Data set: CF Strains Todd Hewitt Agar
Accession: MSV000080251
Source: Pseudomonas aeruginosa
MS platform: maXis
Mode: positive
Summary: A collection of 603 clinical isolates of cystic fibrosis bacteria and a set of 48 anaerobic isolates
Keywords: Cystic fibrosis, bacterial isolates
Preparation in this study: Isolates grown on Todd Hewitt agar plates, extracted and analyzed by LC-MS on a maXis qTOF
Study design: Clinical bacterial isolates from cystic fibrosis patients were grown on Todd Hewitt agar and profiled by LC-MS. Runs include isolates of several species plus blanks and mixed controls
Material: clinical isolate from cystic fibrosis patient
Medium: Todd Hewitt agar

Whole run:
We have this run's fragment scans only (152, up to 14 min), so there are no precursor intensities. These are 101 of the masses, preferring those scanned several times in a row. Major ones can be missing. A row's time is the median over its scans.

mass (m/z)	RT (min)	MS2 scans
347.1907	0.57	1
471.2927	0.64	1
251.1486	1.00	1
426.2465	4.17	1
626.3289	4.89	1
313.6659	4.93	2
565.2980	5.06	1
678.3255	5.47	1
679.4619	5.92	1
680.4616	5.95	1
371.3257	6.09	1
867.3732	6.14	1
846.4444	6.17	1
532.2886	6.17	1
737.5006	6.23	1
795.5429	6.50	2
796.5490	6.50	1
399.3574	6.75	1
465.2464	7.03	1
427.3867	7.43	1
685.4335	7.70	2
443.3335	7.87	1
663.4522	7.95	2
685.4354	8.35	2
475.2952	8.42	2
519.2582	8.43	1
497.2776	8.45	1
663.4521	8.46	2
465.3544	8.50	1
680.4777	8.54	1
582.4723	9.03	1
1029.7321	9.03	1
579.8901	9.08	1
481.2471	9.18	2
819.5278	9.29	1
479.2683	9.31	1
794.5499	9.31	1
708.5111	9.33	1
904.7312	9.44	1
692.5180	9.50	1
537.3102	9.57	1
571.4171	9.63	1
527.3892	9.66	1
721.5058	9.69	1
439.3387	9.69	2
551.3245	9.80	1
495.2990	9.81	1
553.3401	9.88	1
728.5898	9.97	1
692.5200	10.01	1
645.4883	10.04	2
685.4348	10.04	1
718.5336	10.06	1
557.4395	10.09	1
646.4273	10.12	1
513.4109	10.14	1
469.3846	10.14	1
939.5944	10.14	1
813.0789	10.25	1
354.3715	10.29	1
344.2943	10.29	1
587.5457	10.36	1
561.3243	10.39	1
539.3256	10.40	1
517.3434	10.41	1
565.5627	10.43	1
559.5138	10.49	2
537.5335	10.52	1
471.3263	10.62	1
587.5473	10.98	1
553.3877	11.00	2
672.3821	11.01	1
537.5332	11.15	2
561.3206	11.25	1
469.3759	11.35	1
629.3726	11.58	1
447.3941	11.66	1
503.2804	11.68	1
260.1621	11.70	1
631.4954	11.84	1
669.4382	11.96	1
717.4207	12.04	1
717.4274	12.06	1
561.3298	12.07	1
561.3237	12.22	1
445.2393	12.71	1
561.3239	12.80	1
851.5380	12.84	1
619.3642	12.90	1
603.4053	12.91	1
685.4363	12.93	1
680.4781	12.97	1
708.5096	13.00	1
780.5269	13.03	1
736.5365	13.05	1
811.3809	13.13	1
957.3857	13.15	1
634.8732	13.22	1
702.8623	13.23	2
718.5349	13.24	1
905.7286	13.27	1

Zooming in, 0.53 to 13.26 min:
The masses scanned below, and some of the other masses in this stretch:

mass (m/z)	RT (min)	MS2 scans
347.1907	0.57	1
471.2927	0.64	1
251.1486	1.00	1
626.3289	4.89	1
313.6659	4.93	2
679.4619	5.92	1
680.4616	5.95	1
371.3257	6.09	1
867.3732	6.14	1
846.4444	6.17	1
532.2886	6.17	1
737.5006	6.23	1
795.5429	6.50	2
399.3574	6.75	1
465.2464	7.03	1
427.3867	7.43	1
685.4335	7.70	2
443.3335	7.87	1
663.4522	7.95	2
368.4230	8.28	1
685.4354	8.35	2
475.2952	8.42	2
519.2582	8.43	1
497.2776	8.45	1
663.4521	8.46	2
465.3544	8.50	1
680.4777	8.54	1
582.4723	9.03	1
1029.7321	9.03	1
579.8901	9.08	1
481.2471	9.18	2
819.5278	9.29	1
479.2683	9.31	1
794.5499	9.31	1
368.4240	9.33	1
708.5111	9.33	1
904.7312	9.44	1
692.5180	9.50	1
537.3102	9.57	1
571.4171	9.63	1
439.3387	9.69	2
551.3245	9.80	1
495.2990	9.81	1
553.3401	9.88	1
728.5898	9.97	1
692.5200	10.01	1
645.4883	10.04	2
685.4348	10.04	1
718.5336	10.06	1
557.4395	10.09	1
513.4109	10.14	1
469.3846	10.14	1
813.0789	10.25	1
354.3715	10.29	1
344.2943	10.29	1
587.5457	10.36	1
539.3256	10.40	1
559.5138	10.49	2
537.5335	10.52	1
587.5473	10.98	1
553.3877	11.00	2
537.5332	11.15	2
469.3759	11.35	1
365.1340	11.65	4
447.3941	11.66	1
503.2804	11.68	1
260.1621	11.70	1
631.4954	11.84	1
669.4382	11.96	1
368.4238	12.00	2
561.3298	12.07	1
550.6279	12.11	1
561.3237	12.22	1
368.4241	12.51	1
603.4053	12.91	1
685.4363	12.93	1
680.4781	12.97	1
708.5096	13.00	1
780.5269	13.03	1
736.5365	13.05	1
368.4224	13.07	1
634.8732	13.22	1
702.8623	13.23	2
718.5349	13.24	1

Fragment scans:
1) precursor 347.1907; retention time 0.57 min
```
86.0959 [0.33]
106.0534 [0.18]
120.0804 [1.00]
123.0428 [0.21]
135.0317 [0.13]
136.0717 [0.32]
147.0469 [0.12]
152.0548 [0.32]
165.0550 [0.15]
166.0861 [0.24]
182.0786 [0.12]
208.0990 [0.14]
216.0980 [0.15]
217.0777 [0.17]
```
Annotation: Best ion formula, uncertain: C14H27N4O6+. The call may need more than this one scan. Confidence 0.59.
Peak assignments:
- 86.0959: C5H12N+
- 120.0804: C8H10N+
- 123.0428: C7H7O2+
- 136.0717: C3H10N3O3+
- 152.0548: C4H10NO5+
- 165.0550: C9H9O3+
- 166.0861: C9H12NO2+
- 216.0980: C8H14N3O4+

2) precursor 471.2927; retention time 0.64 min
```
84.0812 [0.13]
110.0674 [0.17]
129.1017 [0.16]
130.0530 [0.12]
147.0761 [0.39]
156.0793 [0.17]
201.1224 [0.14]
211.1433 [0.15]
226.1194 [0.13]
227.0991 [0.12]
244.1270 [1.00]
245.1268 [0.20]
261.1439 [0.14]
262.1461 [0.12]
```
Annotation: Best ion formula, uncertain: C21H39N6O6+. A better scan would help confirm this. Confidence 0.60.
Peak assignments:
- 84.0812: C5H10N+
- 129.1017: C6H13N2O+
- 147.0761: C5H11N2O3+
- 156.0793: C11H10N+
- 201.1224: C9H17N2O3+
- 211.1433: C11H19N2O2+
- 227.0991: C5H15N4O6+
- 245.1268: C14H17N2O2+
- 261.1439: C11H21N2O5+

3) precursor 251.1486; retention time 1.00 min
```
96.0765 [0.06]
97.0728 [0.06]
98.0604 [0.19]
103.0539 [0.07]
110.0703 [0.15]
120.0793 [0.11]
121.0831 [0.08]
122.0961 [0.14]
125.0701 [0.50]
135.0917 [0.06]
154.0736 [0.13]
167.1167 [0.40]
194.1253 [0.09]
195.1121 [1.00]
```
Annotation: Best ion formula, uncertain: C12H19N4O2+. Confidence 0.51.
Peak assignments:
- 98.0604: C5H8NO+
- 103.0539: C8H7+
- 110.0703: C5H8N3+
- 120.0793: C8H10N+
- 122.0961: C8H12N+
- 125.0701: C6H9N2O+
- 135.0917: C8H11N2+
- 167.1167: C9H15N2O+ (C3H4N2O lost)
- 195.1121: C10H15N2O2+ (C2H4N2 lost)

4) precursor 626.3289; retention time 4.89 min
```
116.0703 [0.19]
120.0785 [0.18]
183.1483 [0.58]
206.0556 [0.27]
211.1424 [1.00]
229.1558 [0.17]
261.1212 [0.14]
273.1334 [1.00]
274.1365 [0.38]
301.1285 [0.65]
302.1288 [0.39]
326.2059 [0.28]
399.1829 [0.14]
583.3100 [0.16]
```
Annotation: Ion C31H44N7O7+, likely [M+H]+ of C31H43N7O7; structure open. A better scan would help confirm this. Confidence 0.79.
Peak assignments:
- 116.0703: C5H10NO2+
- 183.1483: C10H19N2O+
- 206.0556: C9H8N3O3+
- 211.1424: C11H19N2O2+
- 302.1288: C19H16N3O+

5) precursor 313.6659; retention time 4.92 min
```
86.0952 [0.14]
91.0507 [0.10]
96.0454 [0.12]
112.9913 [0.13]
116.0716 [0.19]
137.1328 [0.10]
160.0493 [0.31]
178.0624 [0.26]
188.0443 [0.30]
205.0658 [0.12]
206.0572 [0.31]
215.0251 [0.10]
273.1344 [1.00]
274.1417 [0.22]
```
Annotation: Low-mass fragments fit 96.0454 C5H6NO+, 86.0952 C5H12N+.

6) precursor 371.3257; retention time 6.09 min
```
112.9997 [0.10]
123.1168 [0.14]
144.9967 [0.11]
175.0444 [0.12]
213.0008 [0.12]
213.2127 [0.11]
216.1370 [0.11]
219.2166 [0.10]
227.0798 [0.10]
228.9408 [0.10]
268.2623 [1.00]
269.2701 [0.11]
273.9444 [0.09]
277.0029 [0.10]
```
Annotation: The ion is C21H43N2O3+. A better scan would help confirm this. Confidence 0.97.
Peak assignments:
- 123.1168: C9H15+
- 268.2623: C17H34NO+

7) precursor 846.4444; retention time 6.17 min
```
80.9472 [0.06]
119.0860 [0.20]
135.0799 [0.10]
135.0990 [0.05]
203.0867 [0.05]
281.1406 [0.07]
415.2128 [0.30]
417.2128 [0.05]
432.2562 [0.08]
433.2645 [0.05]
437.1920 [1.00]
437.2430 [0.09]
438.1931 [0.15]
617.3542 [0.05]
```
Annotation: Best ion formula, uncertain: C48H64NO12+. Another ion of the same compound would help confirm this. Confidence 0.70.
Peak assignments:
- 119.0860: C9H11+
- 135.0799: C9H11O+
- 432.2562: C21H38NO8+
- 437.2430: C31H33O2+

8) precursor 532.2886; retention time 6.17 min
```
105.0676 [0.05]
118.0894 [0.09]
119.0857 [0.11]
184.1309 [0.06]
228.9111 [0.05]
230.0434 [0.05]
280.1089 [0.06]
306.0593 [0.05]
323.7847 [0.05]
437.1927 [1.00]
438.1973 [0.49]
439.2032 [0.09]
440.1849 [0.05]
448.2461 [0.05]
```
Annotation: Best ion formula, uncertain: C27H43NNaO8+. Confidence 0.59.
Peak assignments:
- 119.0857: C9H11+
- 184.1309: C8H19NNaO2+
- 306.0593: C12H13NNaO7+

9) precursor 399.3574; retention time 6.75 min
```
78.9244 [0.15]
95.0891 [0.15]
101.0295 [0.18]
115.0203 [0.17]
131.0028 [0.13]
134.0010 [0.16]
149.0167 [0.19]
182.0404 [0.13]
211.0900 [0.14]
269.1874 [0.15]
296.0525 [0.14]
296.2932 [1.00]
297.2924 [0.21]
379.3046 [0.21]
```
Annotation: Best ion formula, uncertain: C23H47N2O3+. Much of the strong signal is not assigned to this ion.

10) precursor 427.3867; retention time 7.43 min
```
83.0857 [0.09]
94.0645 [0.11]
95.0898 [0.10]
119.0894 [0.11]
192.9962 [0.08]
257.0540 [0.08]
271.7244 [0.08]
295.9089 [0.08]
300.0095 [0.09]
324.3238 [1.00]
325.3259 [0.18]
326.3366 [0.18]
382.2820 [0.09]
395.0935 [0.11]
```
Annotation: Ion C25H51N2O3+, likely [M+H]+ of C25H50N2O3; structure open. A better scan would help confirm this. Confidence 0.84.
Peak assignments:
- 83.0857: C6H11+
- 94.0645: C6H8N+
- 324.3238: C21H42NO+
Possible structures for C25H50N2O3 [M+H]+ (probability):
- carboxymethyl-dimethyl-[3-(octadecanoylamino)propyl]azanium, CCCCCCCCCCCCCCCCCC(=O)NCCC[N+](C)(C)CC(=O)[O-], p=0.31
- CC(C)CCCCCCCCCCCCCCC(=O)NCCC[N+](C)(C)CC(=O)[O-], p=0.05
- none of these, p=0.64

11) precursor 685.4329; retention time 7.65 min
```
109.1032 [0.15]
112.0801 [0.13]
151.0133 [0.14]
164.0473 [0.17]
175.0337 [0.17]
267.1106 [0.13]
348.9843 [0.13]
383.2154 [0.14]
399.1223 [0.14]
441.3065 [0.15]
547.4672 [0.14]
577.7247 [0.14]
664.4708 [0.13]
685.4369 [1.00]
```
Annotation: Best ion formula, uncertain: C42H63NaO4P+. Another ion of the same compound would help confirm this.

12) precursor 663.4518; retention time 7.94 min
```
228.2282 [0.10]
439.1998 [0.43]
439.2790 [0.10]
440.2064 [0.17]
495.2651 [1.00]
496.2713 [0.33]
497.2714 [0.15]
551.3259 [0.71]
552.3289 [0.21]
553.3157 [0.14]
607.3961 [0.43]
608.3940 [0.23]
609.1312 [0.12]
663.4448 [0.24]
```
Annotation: Tentatively Tris(2,4-di-tert-butylphenyl)phosphate, CC(C)(C)c1ccc(OP(=O)(Oc2ccc(C(C)(C)C)cc2C(C)(C)C)Oc2ccc(C(C)(C)C)cc2C(C)(C)C)c(C(C)(C)C)c1 (C42H63O4P, [M+H]+). Confidence 0.60. Likely class: Organic phosphoric acids and derivatives.
Peak assignments:
- 439.1998: C26H32O4P+
- 495.2651: C30H40O4P+
- 551.3259: C34H48O4P+
- 663.4448: precursor
Possible structures for C42H63O4P [M+H]+ (probability):
- Tris(2,4-di-tert-butylphenyl)phosphate, CC(C)(C)c1ccc(OP(=O)(Oc2ccc(C(C)(C)C)cc2C(C)(C)C)Oc2ccc(C(C)(C)C)cc2C(C)(C)C)c(C(C)(C)C)c1, p=0.60
- tris(2,6-ditert-butylphenyl) phosphate, CC(C)(C)c1cccc(C(C)(C)C)c1OP(=O)(Oc1c(C(C)(C)C)cccc1C(C)(C)C)Oc1c(C(C)(C)C)cccc1C(C)(C)C, p=0.04
- none of these, p=0.36

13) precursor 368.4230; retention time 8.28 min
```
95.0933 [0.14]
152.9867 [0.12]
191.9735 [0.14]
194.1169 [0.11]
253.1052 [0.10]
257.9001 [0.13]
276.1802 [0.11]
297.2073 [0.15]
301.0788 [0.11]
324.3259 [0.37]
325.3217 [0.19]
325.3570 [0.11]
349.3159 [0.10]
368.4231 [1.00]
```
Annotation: Best ion formula, uncertain: C25H54N+. A better scan would help confirm this. Much of the strong signal is not assigned to this ion.

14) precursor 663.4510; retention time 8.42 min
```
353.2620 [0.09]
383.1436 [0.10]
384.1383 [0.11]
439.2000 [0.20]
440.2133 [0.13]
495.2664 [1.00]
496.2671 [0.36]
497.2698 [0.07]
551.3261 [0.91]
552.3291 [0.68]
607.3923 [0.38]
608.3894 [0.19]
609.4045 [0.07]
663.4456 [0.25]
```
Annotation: Tentatively Tris(2,4-di-tert-butylphenyl)phosphate, CC(C)(C)c1ccc(OP(=O)(Oc2ccc(C(C)(C)C)cc2C(C)(C)C)Oc2ccc(C(C)(C)C)cc2C(C)(C)C)c(C(C)(C)C)c1 (C42H63O4P, [M+H]+). Confidence 0.56. Likely class: Organic phosphoric acids and derivatives.
Peak assignments:
- 439.2000: C26H32O4P+
- 495.2664: C30H40O4P+
- 551.3261: C34H48O4P+
- 607.3923: C38H56O4P+ (C4H8 lost)
- 609.4045: C38H58O4P+ (C4H6 lost)
- 663.4456: precursor
Possible structures for C42H63O4P [M+H]+ (probability):
- Tris(2,4-di-tert-butylphenyl)phosphate, CC(C)(C)c1ccc(OP(=O)(Oc2ccc(C(C)(C)C)cc2C(C)(C)C)Oc2ccc(C(C)(C)C)cc2C(C)(C)C)c(C(C)(C)C)c1, p=0.56
- none of these, p=0.44

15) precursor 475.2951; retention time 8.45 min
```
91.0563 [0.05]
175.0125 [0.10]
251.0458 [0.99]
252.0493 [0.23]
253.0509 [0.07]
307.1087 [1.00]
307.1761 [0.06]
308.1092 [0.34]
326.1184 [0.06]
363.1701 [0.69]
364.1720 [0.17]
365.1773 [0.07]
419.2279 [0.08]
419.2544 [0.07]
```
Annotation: Ion C28H44O4P+, likely [M+H]+ of C28H43O4P; structure open. Confidence 0.86. Likely class: Organic phosphoric acids and derivatives.
Peak assignments:
- 251.0458: C12H12O4P+
- 307.1087: C16H20O4P+
- 363.1701: C20H28O4P+

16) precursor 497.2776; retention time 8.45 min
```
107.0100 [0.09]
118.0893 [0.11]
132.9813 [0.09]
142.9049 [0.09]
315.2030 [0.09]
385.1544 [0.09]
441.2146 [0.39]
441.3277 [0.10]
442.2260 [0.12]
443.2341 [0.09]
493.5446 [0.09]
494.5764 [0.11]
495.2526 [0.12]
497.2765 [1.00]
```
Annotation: Comes out with scan 15, and the two masses fit one molecule, C28H43O4P, as [M+H]+ there and [M+Na]+ here. That would make the ion C28H43NaO4P+.

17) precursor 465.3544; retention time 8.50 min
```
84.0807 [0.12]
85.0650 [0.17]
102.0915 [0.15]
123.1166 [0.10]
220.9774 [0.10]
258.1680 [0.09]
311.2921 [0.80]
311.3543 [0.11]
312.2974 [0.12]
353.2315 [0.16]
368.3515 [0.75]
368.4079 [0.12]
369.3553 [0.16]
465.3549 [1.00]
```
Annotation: Low-mass fragments fit 123.1166 C9H15+, 84.0807 C5H10N+.

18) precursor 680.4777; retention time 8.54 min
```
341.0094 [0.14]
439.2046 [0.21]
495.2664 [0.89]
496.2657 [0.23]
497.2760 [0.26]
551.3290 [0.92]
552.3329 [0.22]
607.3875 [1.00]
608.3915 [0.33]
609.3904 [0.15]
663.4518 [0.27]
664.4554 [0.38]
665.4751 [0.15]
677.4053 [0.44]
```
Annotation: Likely Tris(2,4-di-tert-butylphenyl)phosphate, CC(C)(C)c1ccc(OP(=O)(Oc2ccc(C(C)(C)C)cc2C(C)(C)C)Oc2ccc(C(C)(C)C)cc2C(C)(C)C)c(C(C)(C)C)c1 (C42H63O4P, [M+NH4]+). Confidence 0.82. Likely class: Organic phosphoric acids and derivatives.
Peak assignments:
- 439.2046: C26H32O4P+
- 495.2664: C30H40O4P+
- 497.2760: C30H42O4P+
- 551.3290: C34H48O4P+
- 607.3875: C38H56O4P+ (C4H11N lost)
- 663.4518: C42H64O4P+ (NH3 lost)
Possible structures for C42H63O4P [M+NH4]+ (probability):
- Tris(2,4-di-tert-butylphenyl)phosphate, CC(C)(C)c1ccc(OP(=O)(Oc2ccc(C(C)(C)C)cc2C(C)(C)C)Oc2ccc(C(C)(C)C)cc2C(C)(C)C)c(C(C)(C)C)c1, p=0.82
- none of these, p=0.18

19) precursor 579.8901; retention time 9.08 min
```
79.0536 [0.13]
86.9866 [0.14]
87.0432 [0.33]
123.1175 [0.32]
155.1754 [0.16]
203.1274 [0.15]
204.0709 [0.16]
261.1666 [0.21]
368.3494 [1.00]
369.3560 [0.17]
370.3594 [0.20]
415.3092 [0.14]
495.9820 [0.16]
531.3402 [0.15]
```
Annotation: Low-mass fragments fit 123.1175 C9H15+, 87.0432 C4H7O2+.

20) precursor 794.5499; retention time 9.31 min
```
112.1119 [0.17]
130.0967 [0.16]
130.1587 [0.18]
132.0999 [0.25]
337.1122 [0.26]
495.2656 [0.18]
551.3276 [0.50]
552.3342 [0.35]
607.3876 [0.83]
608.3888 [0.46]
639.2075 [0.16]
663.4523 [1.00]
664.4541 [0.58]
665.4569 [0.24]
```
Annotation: Low-mass fragments fit 130.1587 C8H20N+, 112.1119 C7H14N+.

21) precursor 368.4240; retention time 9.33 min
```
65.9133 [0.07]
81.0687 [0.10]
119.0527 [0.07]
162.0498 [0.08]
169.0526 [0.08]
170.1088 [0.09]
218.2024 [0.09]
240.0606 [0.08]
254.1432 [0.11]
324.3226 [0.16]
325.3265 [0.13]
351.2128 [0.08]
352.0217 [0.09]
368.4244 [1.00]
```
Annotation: Best ion formula, uncertain: C25H54N+. A better scan would help confirm this.

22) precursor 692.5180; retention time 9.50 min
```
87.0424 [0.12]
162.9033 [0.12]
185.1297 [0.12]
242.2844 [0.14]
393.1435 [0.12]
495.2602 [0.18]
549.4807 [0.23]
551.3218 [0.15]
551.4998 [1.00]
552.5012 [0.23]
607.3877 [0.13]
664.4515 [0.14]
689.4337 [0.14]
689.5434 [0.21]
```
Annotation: Tentatively the lipid PE 32:0 (C37H74NO8P, [M+H]+).

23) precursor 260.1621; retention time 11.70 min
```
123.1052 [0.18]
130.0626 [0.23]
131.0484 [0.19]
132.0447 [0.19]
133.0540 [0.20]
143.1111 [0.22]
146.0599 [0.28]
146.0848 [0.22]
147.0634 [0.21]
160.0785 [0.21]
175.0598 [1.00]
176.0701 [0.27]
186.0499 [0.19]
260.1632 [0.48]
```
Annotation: The ion is C16H22NO2+. A better scan would help confirm this. Much of the strong signal is not assigned to this ion.

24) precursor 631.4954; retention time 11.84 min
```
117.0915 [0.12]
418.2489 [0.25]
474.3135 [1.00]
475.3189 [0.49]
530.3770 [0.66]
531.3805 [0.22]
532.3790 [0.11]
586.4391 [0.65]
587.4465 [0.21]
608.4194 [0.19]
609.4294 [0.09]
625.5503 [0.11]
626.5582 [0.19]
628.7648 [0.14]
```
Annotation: Precursor loses C2H7N to 586.4391. Low-mass fragments fit 117.0915 C6H13O2+.

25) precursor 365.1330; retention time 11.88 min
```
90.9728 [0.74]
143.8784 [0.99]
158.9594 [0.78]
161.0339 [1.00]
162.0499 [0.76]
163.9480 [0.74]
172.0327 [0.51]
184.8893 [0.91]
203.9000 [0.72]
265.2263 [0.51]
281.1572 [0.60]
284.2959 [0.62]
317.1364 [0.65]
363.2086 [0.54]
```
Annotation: Best ion formula, uncertain: C20H22NaO5+. A better scan would help confirm this. Much of the strong signal is not assigned to this ion.

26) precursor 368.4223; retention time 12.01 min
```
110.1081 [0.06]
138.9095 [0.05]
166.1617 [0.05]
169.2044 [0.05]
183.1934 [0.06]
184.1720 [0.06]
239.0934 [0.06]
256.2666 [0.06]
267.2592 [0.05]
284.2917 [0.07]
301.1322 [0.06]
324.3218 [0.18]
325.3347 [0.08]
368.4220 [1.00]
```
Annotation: Best ion formula, uncertain: C25H54N+. A better scan would help confirm this.

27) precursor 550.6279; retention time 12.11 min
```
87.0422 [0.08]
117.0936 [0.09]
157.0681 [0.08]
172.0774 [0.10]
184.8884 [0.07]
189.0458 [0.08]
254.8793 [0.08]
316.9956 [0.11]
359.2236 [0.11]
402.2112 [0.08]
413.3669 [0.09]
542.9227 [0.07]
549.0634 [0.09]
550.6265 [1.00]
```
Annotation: Best ion formula, uncertain: C38H80N+.

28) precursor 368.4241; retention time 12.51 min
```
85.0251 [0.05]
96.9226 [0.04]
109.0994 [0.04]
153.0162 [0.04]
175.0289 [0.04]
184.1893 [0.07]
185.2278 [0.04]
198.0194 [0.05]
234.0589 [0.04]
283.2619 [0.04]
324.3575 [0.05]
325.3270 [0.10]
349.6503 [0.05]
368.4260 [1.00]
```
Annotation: Best ion formula, uncertain: C25H54N+. A better scan would help confirm this.

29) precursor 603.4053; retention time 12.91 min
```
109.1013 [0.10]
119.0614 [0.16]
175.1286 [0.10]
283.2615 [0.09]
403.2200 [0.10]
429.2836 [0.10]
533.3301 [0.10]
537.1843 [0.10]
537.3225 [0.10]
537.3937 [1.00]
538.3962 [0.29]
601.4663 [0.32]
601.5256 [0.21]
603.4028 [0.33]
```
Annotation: Low-mass fragments fit 109.1013 C8H13+.

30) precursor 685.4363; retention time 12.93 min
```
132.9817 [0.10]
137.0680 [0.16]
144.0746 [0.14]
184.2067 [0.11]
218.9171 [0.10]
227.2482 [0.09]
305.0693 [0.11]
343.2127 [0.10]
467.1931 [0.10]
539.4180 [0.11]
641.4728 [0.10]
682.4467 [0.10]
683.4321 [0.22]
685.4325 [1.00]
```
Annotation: The ion is C42H63NaO4P+. Another ion of the same compound would help confirm this.

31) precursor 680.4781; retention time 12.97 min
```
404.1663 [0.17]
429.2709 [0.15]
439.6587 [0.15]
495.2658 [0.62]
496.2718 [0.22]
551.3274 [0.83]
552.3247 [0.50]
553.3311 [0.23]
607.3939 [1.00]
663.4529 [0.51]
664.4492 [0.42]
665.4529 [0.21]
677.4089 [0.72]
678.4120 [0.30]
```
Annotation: Best ion formula, uncertain: C42H67NO4P+. Confidence 0.58.
Peak assignments:
- 495.2658: C30H40O4P+
- 551.3274: C34H48O4P+
- 552.3247: C33H47NO4P+
- 607.3939: C38H56O4P+ (C4H11N lost)
- 663.4529: C42H64O4P+ (NH3 lost)
- 664.4492: C41H63NO4P+ (CH4 lost)

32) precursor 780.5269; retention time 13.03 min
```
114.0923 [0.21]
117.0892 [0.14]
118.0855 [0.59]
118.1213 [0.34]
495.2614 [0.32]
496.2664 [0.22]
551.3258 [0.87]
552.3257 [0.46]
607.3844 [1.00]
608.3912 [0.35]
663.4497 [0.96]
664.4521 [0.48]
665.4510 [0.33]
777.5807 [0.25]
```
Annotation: Low-mass fragments fit 118.1213 C6H16NO+, 118.0855 C5H12NO2+, 114.0923 C6H12NO+.

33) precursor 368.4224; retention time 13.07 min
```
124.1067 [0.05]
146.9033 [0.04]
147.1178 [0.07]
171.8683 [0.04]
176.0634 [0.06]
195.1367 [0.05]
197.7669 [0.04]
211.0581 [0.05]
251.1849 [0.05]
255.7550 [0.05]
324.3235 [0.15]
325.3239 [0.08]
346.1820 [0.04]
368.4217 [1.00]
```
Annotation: Best ion formula, uncertain: C25H54N+. A better scan would help confirm this.

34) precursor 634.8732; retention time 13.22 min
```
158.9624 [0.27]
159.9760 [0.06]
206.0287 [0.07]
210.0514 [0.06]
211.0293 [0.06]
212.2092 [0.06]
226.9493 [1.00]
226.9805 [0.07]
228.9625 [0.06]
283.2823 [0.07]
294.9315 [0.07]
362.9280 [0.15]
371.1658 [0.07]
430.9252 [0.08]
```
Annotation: Reads as salt cluster ion. A better scan would help confirm this. Confidence 0.74.

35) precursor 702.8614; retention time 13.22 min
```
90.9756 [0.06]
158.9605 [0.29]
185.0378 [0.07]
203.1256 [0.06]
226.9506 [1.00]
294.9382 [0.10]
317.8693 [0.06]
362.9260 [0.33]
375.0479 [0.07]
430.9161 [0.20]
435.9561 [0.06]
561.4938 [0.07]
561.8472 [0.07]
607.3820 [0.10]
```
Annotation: Reads as salt cluster ion. A better scan would help confirm this. Confidence 0.80.

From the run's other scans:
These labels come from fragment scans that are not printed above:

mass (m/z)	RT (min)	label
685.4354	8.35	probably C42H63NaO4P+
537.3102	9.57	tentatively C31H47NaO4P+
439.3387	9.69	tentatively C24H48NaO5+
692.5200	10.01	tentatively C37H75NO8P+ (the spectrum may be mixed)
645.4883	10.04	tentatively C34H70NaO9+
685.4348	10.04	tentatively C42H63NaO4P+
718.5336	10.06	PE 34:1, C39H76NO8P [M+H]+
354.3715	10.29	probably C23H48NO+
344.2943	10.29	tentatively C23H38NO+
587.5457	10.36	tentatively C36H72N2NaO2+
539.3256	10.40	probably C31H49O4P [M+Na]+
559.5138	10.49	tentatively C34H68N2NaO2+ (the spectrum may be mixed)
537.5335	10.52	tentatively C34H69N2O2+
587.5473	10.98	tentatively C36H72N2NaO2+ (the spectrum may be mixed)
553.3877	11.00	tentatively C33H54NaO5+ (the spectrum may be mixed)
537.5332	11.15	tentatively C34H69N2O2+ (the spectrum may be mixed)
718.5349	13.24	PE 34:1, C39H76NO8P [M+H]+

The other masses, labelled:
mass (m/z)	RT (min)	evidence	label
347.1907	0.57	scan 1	tentatively C14H27N4O6+
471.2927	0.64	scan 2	tentatively C21H39N6O6+
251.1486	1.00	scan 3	tentatively C12H19N4O2+
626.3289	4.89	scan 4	probably C31H43N7O7 [M+H]+
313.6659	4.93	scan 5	unassigned
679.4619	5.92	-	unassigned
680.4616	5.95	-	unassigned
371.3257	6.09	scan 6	probably C21H43N2O3+
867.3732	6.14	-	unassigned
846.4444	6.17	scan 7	tentatively C48H64NO12+
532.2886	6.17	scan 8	tentatively C27H43NNaO8+
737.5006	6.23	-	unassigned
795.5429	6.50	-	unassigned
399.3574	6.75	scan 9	tentatively C23H47N2O3+ (the spectrum may be mixed)
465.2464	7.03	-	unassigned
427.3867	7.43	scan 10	probably C25H50N2O3 [M+H]+
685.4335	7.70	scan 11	tentatively C42H63NaO4P+
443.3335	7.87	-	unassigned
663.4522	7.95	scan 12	tentatively Tris(2,4-di-tert-butylphenyl)phosphate, C42H63O4P [M+H]+, usually a lab contaminant
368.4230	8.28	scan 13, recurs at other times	tentatively C25H54N+ (the spectrum may be mixed) (perhaps background, or a peak's tail)
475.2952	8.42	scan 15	probably C28H43O4P [M+H]+
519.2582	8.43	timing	probably [M+2Na-H]+ of the molecule that gives 475.2952 (C28H43O4P)
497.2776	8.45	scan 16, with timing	probably [M+Na]+ of the molecule that gives 475.2952 (C28H43O4P)
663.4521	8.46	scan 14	tentatively Tris(2,4-di-tert-butylphenyl)phosphate, C42H63O4P [M+H]+, usually a lab contaminant
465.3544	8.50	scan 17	unassigned
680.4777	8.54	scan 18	likely Tris(2,4-di-tert-butylphenyl)phosphate, C42H63O4P [M+NH4]+, usually a lab contaminant
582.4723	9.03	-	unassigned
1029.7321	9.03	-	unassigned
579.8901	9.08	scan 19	unassigned
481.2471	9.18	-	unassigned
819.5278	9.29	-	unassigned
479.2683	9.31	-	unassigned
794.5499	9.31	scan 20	unassigned
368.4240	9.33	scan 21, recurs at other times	tentatively C25H54N+ (perhaps background, or a peak's tail)
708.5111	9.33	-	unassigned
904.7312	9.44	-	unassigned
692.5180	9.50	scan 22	tentatively PE 32:0, C37H74NO8P [M+H]+
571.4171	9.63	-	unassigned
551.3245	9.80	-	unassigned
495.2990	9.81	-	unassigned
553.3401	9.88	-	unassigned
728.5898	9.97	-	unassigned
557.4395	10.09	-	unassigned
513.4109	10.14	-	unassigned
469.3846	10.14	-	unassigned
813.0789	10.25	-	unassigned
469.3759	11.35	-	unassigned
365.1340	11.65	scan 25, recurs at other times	tentatively C20H22NaO5+ (the spectrum may be mixed) (perhaps background, or a peak's tail)
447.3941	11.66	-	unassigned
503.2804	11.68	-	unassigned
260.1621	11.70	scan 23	probably C16H22NO2+ (the spectrum may be mixed)
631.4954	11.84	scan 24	unassigned
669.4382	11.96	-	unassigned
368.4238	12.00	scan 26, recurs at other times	tentatively C25H54N+ (perhaps background, or a peak's tail)
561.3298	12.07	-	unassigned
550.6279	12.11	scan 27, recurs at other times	tentatively C38H80N+ (perhaps background, or a peak's tail)
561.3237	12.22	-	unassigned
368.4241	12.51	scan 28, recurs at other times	tentatively C25H54N+ (perhaps background, or a peak's tail)
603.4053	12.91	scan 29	unassigned
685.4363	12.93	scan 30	probably C42H63NaO4P+
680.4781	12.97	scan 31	tentatively C42H67NO4P+
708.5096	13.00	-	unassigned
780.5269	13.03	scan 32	unassigned
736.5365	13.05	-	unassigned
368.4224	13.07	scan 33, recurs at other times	tentatively C25H54N+ (perhaps background, or a peak's tail)
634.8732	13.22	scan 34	probably a salt cluster ion
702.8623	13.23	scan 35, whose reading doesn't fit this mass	unassigned

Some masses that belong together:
- At 8.42 min, 3 masses probably come from one molecule, C28H43O4P: 475.2952 [M+H]+, 497.2776 [M+Na]+ and 519.2582 [M+2Na-H]+.